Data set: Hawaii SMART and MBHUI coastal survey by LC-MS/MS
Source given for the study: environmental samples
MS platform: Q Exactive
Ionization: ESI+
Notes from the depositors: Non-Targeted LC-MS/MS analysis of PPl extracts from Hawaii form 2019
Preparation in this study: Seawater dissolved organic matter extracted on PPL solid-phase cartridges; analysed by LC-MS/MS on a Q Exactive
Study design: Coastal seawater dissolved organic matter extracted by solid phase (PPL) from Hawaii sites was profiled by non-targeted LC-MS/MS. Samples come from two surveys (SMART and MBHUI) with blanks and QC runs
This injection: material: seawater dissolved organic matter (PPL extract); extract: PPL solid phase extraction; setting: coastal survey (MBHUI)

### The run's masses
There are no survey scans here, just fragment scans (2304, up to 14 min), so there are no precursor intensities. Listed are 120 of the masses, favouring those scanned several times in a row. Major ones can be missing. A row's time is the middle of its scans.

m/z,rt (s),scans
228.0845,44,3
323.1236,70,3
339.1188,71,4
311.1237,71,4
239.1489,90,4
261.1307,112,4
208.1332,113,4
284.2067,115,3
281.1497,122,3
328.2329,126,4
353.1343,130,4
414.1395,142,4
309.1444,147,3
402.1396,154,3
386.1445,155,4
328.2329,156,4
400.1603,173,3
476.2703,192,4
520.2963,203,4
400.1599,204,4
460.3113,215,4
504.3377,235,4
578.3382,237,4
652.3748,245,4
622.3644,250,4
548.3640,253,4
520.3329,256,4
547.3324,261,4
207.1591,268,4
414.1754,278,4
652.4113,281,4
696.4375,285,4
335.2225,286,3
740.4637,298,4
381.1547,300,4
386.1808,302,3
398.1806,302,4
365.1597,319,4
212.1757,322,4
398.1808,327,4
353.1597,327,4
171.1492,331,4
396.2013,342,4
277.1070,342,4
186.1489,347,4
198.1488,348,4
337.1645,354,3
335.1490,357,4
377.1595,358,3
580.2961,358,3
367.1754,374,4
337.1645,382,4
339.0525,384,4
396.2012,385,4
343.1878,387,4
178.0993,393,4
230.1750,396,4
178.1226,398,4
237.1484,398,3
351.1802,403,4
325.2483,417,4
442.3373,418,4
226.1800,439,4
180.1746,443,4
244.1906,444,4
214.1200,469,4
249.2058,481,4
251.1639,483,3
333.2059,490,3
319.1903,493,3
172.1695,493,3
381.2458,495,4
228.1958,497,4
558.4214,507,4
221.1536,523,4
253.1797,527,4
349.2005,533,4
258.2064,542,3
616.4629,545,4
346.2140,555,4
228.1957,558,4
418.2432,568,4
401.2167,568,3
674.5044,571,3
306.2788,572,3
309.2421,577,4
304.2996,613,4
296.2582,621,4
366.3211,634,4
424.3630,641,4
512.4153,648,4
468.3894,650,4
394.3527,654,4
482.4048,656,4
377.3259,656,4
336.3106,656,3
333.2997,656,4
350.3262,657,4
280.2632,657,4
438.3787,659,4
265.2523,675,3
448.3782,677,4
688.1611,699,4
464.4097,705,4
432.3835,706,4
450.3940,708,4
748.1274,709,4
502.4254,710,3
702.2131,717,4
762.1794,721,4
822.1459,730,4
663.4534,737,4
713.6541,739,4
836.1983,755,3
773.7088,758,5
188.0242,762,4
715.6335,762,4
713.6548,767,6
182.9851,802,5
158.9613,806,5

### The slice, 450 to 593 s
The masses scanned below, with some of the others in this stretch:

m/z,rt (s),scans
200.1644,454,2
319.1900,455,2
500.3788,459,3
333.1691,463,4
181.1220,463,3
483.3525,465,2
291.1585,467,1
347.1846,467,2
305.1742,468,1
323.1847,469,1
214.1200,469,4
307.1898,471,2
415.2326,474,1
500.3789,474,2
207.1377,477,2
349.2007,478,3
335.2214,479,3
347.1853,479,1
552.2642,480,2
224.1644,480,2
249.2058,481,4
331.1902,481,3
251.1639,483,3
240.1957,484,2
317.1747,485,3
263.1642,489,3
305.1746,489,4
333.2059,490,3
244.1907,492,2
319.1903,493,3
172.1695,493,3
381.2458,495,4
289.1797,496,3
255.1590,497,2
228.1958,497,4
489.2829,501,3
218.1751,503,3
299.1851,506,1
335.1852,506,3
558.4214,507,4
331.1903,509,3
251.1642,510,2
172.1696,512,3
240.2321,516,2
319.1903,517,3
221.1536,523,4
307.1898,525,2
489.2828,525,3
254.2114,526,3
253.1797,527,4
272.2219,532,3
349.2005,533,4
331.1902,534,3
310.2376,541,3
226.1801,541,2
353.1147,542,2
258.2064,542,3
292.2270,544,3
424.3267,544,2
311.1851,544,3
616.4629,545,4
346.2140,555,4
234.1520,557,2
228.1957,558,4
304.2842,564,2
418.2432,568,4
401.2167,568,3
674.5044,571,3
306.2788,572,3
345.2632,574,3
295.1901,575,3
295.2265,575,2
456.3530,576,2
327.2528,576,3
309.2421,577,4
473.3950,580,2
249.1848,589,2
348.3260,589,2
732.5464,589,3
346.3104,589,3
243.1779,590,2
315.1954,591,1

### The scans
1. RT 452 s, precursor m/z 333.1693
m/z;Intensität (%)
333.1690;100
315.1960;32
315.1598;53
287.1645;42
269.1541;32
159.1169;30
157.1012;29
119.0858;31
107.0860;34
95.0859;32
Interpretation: Composition C19H25O5+; not identified further.
Assigned peaks: 95.0859: C7H11+; 107.0860: C8H11+; 119.0858: C9H11+; 157.1012: C12H13+; 159.1169: C12H15+; 269.1541: C18H21O2+ loss of CH2O2 + H2O; 287.1645: C18H23O3+ loss of CH2O2; 315.1598: C19H23O4+ loss of H2O; 333.1690: C19H25O5+ (precursor)

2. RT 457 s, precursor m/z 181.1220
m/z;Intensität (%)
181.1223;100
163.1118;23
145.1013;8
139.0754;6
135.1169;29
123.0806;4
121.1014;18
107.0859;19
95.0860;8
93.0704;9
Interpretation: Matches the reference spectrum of Dihydroactinidiolide. Formula C11H16O2, ion [M+H]+, structure O1C(=O)C=C2C(C)(C)CCCC12C. A positional isomer or stereoisomer could give the same spectrum. Compound class: Organoheterocyclic compounds / Benzofurans.
Assigned peaks: 93.0704: C7H9+ loss of C4H8O2; 95.0860: C7H11+ loss of C4H6O2; 107.0859: C8H11+ loss of C3H6O2; 121.1014: C9H13+ loss of C2H4O2; 123.0806: C8H11O+ loss of C3H6O; 135.1169: C10H15+ loss of CH2O2; 139.0754: C8H11O2+ loss of C3H6; 145.1013: C11H13+ loss of 2 H2O; 163.1118: C11H15O+ loss of H2O; 181.1223: C11H17O2+ (precursor)

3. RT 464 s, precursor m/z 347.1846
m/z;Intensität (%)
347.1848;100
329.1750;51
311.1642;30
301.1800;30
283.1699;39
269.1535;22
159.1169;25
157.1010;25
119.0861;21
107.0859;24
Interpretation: Composition C20H27O5+; not identified further.
Assigned peaks: 107.0859: C8H11+; 119.0861: C9H11+; 157.1010: C12H13+; 159.1169: C12H15+; 283.1699: C19H23O2+ loss of CH2O2 + H2O; 301.1800: C19H25O3+ loss of CH2O2; 311.1642: C20H23O3+ loss of 2 H2O; 329.1750: C20H25O4+ loss of H2O; 347.1848: C20H27O5+ (precursor)

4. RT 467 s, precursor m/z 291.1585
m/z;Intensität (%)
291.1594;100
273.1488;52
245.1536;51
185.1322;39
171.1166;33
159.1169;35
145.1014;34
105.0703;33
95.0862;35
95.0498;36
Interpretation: Composition C17H23O4+; not identified further.
Assigned peaks: 95.0498: C6H7O+; 95.0862: C7H11+; 105.0703: C8H9+; 145.1014: C11H13+; 159.1169: C12H15+; 171.1166: C13H15+; 185.1322: C14H17+; 245.1536: C16H21O2+ loss of CH2O2; 273.1488: C17H21O3+ loss of H2O; 291.1594: C17H23O4+ (precursor)

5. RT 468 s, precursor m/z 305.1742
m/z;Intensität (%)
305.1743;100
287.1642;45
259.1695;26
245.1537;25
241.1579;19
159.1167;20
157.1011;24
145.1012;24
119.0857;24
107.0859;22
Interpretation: Composition C18H25O4+; not identified further.
Assigned peaks: 107.0859: C8H11+; 119.0857: C9H11+; 145.1012: C11H13+; 157.1011: C12H13+; 159.1167: C12H15+; 245.1537: C16H21O2+ loss of C2H4O2; 259.1695: C17H23O2+ loss of CH2O2; 287.1642: C18H23O3+ loss of H2O; 305.1743: C18H25O4+ (precursor)

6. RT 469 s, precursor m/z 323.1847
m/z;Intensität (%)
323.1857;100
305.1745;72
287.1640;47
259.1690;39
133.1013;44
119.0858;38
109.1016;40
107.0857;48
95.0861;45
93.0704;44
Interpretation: Ion C18H27O5+, likely [M+H]+ of C18H26O5; structure open.
Assigned peaks: 93.0704: C7H9+; 95.0861: C7H11+; 107.0857: C8H11+; 109.1016: C8H13+; 119.0858: C9H11+; 133.1013: C10H13+; 323.1857: C18H27O5+ (precursor)

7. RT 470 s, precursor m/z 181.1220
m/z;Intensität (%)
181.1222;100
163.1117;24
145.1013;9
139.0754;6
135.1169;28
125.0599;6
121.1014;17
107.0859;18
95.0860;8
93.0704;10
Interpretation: [M+H]+ of Dihydroactinidiolide (C11H16O2); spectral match. CC1(C)CCCC2(C)OC(=O)C=C12. (Benzofurans).
Assigned peaks: 93.0704: C7H9+ loss of C4H8O2; 95.0860: C7H11+ loss of C4H6O2; 107.0859: C8H11+ loss of C3H6O2; 121.1014: C9H13+ loss of C2H4O2; 125.0599: C7H9O2+ loss of C4H8; 135.1169: C10H15+ loss of CH2O2; 139.0754: C8H11O2+ loss of C3H6; 145.1013: C11H13+ loss of 2 H2O; 163.1117: C11H15O+ loss of H2O; 181.1222: C11H17O2+ (precursor)

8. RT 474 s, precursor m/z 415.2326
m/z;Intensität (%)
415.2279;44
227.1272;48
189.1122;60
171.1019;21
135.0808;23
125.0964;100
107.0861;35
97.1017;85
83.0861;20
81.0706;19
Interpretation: Composition C21H35O8+; not identified further.
Assigned peaks: 81.0706: C6H9+; 83.0861: C6H11+; 97.1017: C7H13+; 107.0861: C8H11+; 125.0964: C8H13O+; 135.0808: C9H11O+; 171.1019: C9H15O3+; 189.1122: C9H17O4+

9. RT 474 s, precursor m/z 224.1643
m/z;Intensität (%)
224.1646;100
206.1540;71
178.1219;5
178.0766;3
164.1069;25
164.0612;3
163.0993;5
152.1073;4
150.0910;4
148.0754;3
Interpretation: Composition C13H22NO2+; not identified further.
Assigned peaks: 150.0910: C9H12NO+ loss of C4H10O; 152.1073: C9H14NO+ loss of C4H8O; 164.1069: C10H14NO+ loss of C3H8O; 206.1540: C13H20NO+ loss of H2O; 224.1646: C13H22NO2+ (precursor)

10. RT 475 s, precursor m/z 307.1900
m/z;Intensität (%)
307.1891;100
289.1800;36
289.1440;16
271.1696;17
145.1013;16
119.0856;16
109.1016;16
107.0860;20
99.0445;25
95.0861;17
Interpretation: Level 3: related to the [M+H]+ ion of parthenolide, C=C1C(=O)OC2C1CCC(C)=CCCC1(C)OC21, with +C3H6O (+58.0419 Da). Likely C18H26O4, observed as [M+H]+. The formula is firmer than the structure.
Assigned peaks: 95.0861: C7H11+; 107.0860: C8H11+; 109.1016: C8H13+; 119.0856: C9H11+; 145.1013: C11H13+; 271.1696: C18H23O2+ loss of 2 H2O; 289.1800: C18H25O3+ loss of H2O; 307.1891: C18H27O4+ (precursor)

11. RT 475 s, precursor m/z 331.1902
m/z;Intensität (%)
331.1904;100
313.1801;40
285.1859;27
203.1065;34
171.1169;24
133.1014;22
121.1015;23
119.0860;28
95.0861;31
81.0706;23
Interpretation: Composition C20H27O4+; not identified further.
Assigned peaks: 81.0706: C6H9+; 95.0861: C7H11+; 119.0860: C9H11+; 121.1015: C9H13+; 133.1014: C10H13+; 171.1169: C13H15+; 203.1065: C13H15O2+; 285.1859: C19H25O2+ loss of CH2O2; 313.1801: C20H25O3+ loss of H2O; 331.1904: C20H27O4+ (precursor)

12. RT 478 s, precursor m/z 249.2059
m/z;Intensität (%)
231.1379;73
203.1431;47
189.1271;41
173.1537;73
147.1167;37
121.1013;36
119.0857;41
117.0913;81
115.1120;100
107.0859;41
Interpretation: Ion C13H29O4+, likely [M+H]+ of C13H28O4; structure open. Class: Organooxygen compounds.
Assigned peaks: 107.0859: C8H11+; 115.1120: C7H15O+; 117.0913: C6H13O2+; 119.0857: C9H11+; 121.1013: C9H13+; 147.1167: C11H15+; 173.1537: C10H21O2+ loss of C3H8O2

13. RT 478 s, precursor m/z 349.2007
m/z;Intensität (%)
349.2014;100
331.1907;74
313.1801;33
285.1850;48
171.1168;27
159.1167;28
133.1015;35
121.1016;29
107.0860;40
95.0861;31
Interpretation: Ion C20H29O5+, likely [M+H]+ of C20H28O5; structure open.
Assigned peaks: 95.0861: C7H11+; 107.0860: C8H11+; 121.1016: C9H13+; 133.1015: C10H13+; 159.1167: C12H15+; 171.1168: C13H15+; 285.1850: C19H25O2+ loss of CH2O2 + H2O; 313.1801: C20H25O3+ loss of 2 H2O; 331.1907: C20H27O4+ loss of H2O; 349.2014: C20H29O5+ (precursor)

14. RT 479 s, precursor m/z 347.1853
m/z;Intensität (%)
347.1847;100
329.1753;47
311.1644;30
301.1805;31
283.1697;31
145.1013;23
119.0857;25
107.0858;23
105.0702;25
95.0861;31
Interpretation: Composition C20H27O5+; not identified further.
Assigned peaks: 95.0861: C7H11+; 105.0702: C8H9+; 107.0858: C8H11+; 119.0857: C9H11+; 145.1013: C11H13+; 283.1697: C19H23O2+ loss of CH2O2 + H2O; 301.1805: C19H25O3+ loss of CH2O2; 311.1644: C20H23O3+ loss of 2 H2O; 329.1753: C20H25O4+ loss of H2O; 347.1847: C20H27O5+ (precursor)

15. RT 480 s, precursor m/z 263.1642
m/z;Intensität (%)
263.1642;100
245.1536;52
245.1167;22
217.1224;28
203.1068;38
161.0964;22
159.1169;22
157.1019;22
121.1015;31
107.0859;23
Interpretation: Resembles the [M+H]+ spectrum of parthenolide (C=C1C(=O)OC2C1CCC(C)=CCCC1(C)OC21, m/z 249.1485); the precursor differs by +CH2. Formula C16H22O3, [M+H]+. Probably one more CH2 (methylated form or homolog); the site is not known. The scaffold is a hypothesis.
Assigned peaks: 107.0859: C8H11+; 121.1015: C9H13+; 157.1019: C12H13+; 159.1169: C12H15+; 161.0964: C11H13O+; 203.1068: C13H15O2+ loss of C3H8O; 217.1224: C14H17O2+ loss of C2H6O; 245.1536: C16H21O2+ loss of H2O; 263.1642: C16H23O3+ (precursor)

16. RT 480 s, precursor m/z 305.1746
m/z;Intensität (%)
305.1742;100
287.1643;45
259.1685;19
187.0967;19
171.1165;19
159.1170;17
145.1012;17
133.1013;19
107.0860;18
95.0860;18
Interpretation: Composition C18H25O4+; not identified further.
Ranked candidates for C18H24O4 [M+H]+: C=C1CCC(C2CC(=O)OC2=O)C(=O)CCC2C1CC2(C)C (15%); none of these (85%)
Assigned peaks: 95.0860: C7H11+; 107.0860: C8H11+; 133.1013: C10H13+; 145.1012: C11H13+; 159.1170: C12H15+; 171.1165: C13H15+; 187.0967: C9H15O4+; 287.1643: C18H23O3+ loss of H2O; 305.1742: C18H25O4+ (precursor)

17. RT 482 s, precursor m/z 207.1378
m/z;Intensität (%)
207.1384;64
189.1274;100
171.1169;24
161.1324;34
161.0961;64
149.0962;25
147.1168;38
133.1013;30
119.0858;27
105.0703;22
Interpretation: Composition C13H19O2+; not identified further.
Assigned peaks: 105.0703: C8H9+; 119.0858: C9H11+ loss of C4H8O2; 133.1013: C10H13+ loss of C3H6O2; 147.1168: C11H15+ loss of C2H4O2; 149.0962: C10H13O+ loss of C3H6O; 161.0961: C11H13O+ loss of C2H6O; 161.1324: C12H17+ loss of CH2O2; 171.1169: C13H15+ loss of 2 H2O; 189.1274: C13H17O+ loss of H2O; 207.1384: C13H19O2+ (precursor)

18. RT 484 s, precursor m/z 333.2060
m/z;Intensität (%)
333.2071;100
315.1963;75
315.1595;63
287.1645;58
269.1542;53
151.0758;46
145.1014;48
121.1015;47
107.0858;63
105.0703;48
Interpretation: Composition C20H29O4+; not identified further.
Assigned peaks: 105.0703: C8H9+; 107.0858: C8H11+; 121.1015: C9H13+; 145.1014: C11H13+; 151.0758: C9H11O2+; 269.1542: C18H21O2+; 287.1645: C18H23O3+ loss of C2H6O; 315.1963: C20H27O3+ loss of H2O; 333.2071: C20H29O4+ (precursor)

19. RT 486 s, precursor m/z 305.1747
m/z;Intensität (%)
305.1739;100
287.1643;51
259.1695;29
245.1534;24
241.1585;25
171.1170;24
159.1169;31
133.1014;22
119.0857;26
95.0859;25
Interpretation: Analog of parthenolide (C=C1C(=O)OC2C1CCC(C)=CCCC1(C)OC21); mass difference +56.0262, +C3H4O. Likely C18H24O4, observed as [M+H]+. The link is tentative.
Assigned peaks: 95.0859: C7H11+; 119.0857: C9H11+; 133.1014: C10H13+; 159.1169: C12H15+; 171.1170: C13H15+; 259.1695: C17H23O2+ loss of CH2O2; 287.1643: C18H23O3+ loss of H2O; 305.1739: C18H25O4+ (precursor)

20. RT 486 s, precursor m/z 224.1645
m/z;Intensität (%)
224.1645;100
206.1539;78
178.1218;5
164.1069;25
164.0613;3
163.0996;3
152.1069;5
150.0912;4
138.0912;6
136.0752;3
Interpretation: Composition C13H22NO2+; not identified further.
Assigned peaks: 138.0912: C8H12NO+ loss of C5H10O; 150.0912: C9H12NO+ loss of C4H10O; 152.1069: C9H14NO+ loss of C4H8O; 164.1069: C10H14NO+ loss of C3H8O; 206.1539: C13H20NO+ loss of H2O; 224.1645: C13H22NO2+ (precursor)

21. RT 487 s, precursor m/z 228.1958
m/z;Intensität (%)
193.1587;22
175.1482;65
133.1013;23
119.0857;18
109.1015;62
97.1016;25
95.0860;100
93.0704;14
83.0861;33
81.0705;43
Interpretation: Composition C13H26NO2+; not identified further. Class: Fatty Acyls.
Assigned peaks: 81.0705: C6H9+; 83.0861: C6H11+; 93.0704: C7H9+; 95.0860: C7H11+; 97.1016: C7H13+; 109.1015: C8H13+; 119.0857: C9H11+; 133.1013: C10H13+; 175.1482: C13H19+ loss of 2 H2O + NH3; 193.1587: C13H21O+ loss of H2O + NH3

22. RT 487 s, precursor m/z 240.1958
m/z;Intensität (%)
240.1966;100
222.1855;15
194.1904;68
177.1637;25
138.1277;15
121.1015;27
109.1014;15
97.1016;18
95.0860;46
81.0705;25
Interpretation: Composition C14H26NO2+; not identified further.
Ranked candidates: 14-amino-14-oxotetradecanoic acid, NC(=O)CCCCCCCCCCCCC(=O)O as [M+H-H2O]+ (in silico) (11%); azacyclopentadecane-2,15-dione, O=C1CCCCCCCCCCCCC(=O)N1 as [M+H]+ (9%); 13-cyanotridecanoic acid, N#CCCCCCCCCCCCCC(=O)O as [M+H]+ (5%); none of these (75%)
Assigned peaks: 81.0705: C6H9+; 95.0860: C7H11+; 97.1016: C7H13+; 109.1014: C8H13+; 121.1015: C9H13+; 138.1277: C9H16N+; 177.1637: C13H21+ loss of CH5NO2; 194.1904: C13H24N+ loss of CH2O2; 222.1855: C14H24NO+ loss of H2O; 240.1966: C14H26NO2+ (precursor)

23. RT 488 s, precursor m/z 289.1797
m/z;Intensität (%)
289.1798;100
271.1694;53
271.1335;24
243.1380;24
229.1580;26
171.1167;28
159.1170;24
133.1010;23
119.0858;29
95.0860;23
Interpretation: Composition C18H25O3+; not identified further.
Assigned peaks: 95.0860: C7H11+; 119.0858: C9H11+; 133.1010: C10H13+; 159.1170: C12H15+; 171.1167: C13H15+; 243.1380: C16H19O2+ loss of C2H6O; 271.1694: C18H23O2+ loss of H2O; 289.1798: C18H25O3+ (precursor)

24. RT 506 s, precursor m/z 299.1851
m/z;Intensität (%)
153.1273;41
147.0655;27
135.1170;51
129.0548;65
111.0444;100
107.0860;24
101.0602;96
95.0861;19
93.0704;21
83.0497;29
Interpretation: Composition C16H27O5+; not identified further.
Assigned peaks: 83.0497: C5H7O+; 93.0704: C7H9+; 95.0861: C7H11+; 101.0602: C5H9O2+; 107.0860: C8H11+; 111.0444: C6H7O2+; 129.0548: C6H9O3+; 135.1170: C10H15+; 147.0655: C6H11O4+; 153.1273: C10H17O+

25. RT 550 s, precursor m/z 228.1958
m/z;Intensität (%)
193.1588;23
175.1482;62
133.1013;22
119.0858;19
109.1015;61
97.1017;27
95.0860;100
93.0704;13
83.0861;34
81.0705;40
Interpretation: Composition C13H26NO2+; not identified further. Class: Fatty Acyls.
Assigned peaks: 81.0705: C6H9+; 83.0861: C6H11+; 93.0704: C7H9+; 95.0860: C7H11+; 97.1017: C7H13+; 109.1015: C8H13+; 119.0858: C9H11+; 133.1013: C10H13+; 175.1482: C13H19+ loss of 2 H2O + NH3; 193.1588: C13H21O+ loss of H2O + NH3

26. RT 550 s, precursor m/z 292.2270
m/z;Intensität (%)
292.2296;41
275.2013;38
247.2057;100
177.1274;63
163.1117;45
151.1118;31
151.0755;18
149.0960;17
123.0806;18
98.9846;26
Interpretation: Composition C18H30NO2+; not identified further.
Assigned peaks: 123.0806: C8H11O+; 149.0960: C10H13O+; 151.0755: C9H11O2+; 151.1118: C10H15O+; 163.1117: C11H15O+; 177.1274: C12H17O+; 247.2057: C17H27O+ loss of CH3NO; 275.2013: C18H27O2+ loss of NH3; 292.2296: C18H30NO2+ (precursor)

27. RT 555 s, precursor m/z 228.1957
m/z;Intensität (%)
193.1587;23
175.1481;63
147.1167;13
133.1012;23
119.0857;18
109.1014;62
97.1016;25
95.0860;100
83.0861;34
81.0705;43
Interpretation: Composition C13H26NO2+; not identified further. Class: Fatty Acyls.
Assigned peaks: 81.0705: C6H9+; 83.0861: C6H11+; 95.0860: C7H11+; 97.1016: C7H13+; 109.1014: C8H13+; 119.0857: C9H11+; 133.1012: C10H13+; 147.1167: C11H15+; 175.1481: C13H19+ loss of 2 H2O + NH3; 193.1587: C13H21O+ loss of H2O + NH3

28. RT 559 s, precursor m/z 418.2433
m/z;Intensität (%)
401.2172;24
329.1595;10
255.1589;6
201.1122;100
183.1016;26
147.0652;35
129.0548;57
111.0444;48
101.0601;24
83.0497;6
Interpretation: Composition C20H36NO8+; not identified further.
Assigned peaks: 83.0497: C5H7O+; 101.0601: C5H9O2+; 111.0444: C6H7O2+; 129.0548: C6H9O3+; 147.0652: C6H11O4+; 183.1016: C10H15O3+; 201.1122: C10H17O4+; 329.1595: C16H25O7+ loss of C4H11NO; 401.2172: C20H33O8+ loss of NH3

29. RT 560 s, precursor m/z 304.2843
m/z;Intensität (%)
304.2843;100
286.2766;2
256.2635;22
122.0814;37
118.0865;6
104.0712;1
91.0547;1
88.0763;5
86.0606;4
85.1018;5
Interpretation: Composition C17H38NO3+; not identified further. Class: Organonitrogen compounds.
Assigned peaks: 85.1018: C6H13+; 86.0606: C4H8NO+; 88.0763: C4H10NO+; 118.0865: C5H12NO2+; 122.0814: C4H12NO3+; 256.2635: C16H34NO+ loss of CH4O2; 304.2843: C17H38NO3+ (precursor)

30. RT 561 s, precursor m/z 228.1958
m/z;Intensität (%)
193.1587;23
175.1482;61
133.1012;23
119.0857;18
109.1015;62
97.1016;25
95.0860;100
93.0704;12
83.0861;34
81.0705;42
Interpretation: Composition C13H26NO2+; not identified further. Class: Fatty Acyls.
Assigned peaks: 81.0705: C6H9+; 83.0861: C6H11+; 93.0704: C7H9+; 95.0860: C7H11+; 97.1016: C7H13+; 109.1015: C8H13+; 119.0857: C9H11+; 133.1012: C10H13+; 175.1482: C13H19+ loss of 2 H2O + NH3; 193.1587: C13H21O+ loss of H2O + NH3

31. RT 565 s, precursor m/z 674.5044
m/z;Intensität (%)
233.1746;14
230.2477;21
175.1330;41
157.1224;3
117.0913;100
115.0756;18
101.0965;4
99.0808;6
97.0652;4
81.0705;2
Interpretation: Composition C33H72NO12+; not identified further. Class: Organooxygen compounds.
Assigned peaks: 99.0808: C6H11O+; 101.0965: C6H13O+; 115.0756: C6H11O2+; 117.0913: C6H13O2+; 175.1330: C9H19O3+; 230.2477: C14H32NO+; 233.1746: C12H25O4+

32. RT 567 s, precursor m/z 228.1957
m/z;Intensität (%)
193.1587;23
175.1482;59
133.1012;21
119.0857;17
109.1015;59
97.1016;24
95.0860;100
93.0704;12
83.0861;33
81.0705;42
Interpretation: Composition C13H26NO2+; not identified further. Class: Fatty Acyls.
Assigned peaks: 81.0705: C6H9+; 83.0861: C6H11+; 93.0704: C7H9+; 95.0860: C7H11+; 97.1016: C7H13+; 109.1015: C8H13+; 119.0857: C9H11+; 133.1012: C10H13+; 175.1482: C13H19+ loss of 2 H2O + NH3; 193.1587: C13H21O+ loss of H2O + NH3

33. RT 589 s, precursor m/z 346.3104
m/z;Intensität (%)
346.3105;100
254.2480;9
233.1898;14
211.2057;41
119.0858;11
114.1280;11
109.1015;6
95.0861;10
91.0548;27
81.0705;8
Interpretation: Composition C23H40NO+; not identified further.
Ranked candidates for C23H40NO [M]+: CCCCCCCCCC(=O)CCCC[N+](C)(C)Cc1ccccc1 (in silico) (12%); none of these (88%)
Assigned peaks: 81.0705: C6H9+; 91.0548: C7H7+; 95.0861: C7H11+; 109.1015: C8H13+; 114.1280: C7H16N+; 119.0858: C9H11+; 211.2057: C14H27O+; 233.1898: C16H25O+; 254.2480: C16H32NO+ loss of C7H8; 346.3105: C23H40NO+ (precursor)

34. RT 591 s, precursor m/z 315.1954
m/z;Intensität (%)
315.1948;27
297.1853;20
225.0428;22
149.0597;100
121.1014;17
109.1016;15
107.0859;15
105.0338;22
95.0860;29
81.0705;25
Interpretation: Composition C20H27O3+; not identified further.
Assigned peaks: 81.0705: C6H9+; 95.0860: C7H11+; 105.0338: C7H5O+; 107.0859: C8H11+; 109.1016: C8H13+; 121.1014: C9H13+; 149.0597: C9H9O2+; 297.1853: C20H25O2+ loss of H2O; 315.1948: C20H27O3+ (precursor)

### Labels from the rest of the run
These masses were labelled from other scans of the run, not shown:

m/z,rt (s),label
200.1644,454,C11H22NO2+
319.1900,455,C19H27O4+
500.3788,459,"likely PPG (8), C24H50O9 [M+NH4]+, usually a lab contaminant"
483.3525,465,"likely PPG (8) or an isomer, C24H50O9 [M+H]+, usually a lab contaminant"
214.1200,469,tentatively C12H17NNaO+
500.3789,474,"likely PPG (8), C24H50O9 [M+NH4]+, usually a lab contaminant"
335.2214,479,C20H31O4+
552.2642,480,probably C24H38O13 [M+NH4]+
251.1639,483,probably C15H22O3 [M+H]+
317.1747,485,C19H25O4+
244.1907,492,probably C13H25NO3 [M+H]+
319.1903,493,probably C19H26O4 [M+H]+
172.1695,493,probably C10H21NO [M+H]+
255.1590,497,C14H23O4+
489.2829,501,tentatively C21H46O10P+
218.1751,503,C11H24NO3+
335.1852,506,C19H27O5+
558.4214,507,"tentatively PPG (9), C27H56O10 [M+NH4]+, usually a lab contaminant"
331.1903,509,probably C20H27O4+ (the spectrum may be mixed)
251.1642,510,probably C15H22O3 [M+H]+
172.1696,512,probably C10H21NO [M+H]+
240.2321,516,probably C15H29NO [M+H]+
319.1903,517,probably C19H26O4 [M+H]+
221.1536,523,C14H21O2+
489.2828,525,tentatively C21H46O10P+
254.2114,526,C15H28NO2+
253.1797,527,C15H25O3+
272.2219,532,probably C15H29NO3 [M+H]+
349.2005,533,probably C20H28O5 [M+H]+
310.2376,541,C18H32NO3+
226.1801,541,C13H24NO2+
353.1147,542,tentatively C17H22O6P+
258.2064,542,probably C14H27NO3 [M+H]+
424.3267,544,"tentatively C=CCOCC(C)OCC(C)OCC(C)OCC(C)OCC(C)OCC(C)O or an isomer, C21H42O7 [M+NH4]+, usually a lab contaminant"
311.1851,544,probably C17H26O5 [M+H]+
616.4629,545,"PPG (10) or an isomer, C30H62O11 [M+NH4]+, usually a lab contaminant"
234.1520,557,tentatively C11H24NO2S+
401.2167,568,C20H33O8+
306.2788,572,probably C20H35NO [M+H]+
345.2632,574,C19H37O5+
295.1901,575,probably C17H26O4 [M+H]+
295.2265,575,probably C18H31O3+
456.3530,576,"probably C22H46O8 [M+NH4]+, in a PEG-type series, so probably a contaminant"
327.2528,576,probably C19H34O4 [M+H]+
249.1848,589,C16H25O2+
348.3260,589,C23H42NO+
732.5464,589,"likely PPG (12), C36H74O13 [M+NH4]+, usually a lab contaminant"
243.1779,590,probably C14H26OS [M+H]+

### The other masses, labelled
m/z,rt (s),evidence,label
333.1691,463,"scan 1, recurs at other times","C19H25O5+ (perhaps background, or a peak's tail)"
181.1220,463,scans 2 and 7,"putatively Dihydroactinidiolide, C11H16O2 [M+H]+"
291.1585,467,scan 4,C17H23O4+
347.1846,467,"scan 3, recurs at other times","C20H27O5+ (perhaps background, or a peak's tail)"
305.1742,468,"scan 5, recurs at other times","C18H25O4+ (perhaps background, or a peak's tail)"
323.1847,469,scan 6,probably C18H26O5 [M+H]+
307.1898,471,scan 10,probably C18H26O4 [M+H]+
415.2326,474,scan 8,C21H35O8+
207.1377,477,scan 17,C13H19O2+
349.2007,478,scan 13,probably C20H28O5 [M+H]+
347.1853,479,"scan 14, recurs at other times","C20H27O5+ (perhaps background, or a peak's tail)"
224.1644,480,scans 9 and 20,C13H22NO2+
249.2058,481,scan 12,probably C13H28O4 [M+H]+
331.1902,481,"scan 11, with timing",probably [M+H-H2O]+ of the molecule that gives 349.2007 (C20H28O5)
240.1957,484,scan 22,C14H26NO2+
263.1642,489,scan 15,probably C16H22O3 [M+H]+
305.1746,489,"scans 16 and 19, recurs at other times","probably C18H24O4 [M+H]+ (perhaps background, or a peak's tail)"
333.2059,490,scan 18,C20H29O4+
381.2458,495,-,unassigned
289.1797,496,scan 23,C18H25O3+
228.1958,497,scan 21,C13H26NO2+
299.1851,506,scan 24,C16H27O5+
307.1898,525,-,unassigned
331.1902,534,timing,probably [M+H-H2O]+ of the molecule that gives 349.2005 (C20H28O5)
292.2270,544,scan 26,C18H30NO2+
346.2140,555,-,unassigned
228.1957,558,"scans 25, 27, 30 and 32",C13H26NO2+
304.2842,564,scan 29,C17H38NO3+
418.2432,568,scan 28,C20H36NO8+
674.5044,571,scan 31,C33H72NO12+
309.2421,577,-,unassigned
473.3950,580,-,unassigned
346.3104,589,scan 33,C23H40NO+
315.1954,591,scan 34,C20H27O3+

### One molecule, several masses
- At 478 s, 2 masses probably come from one molecule, C20H28O5: 349.2007 [M+H]+ and 331.1902 [M+H-H2O]+.
- At 533 s, 2 masses probably come from one molecule, C20H28O5: 349.2005 [M+H]+ and 331.1902 [M+H-H2O]+.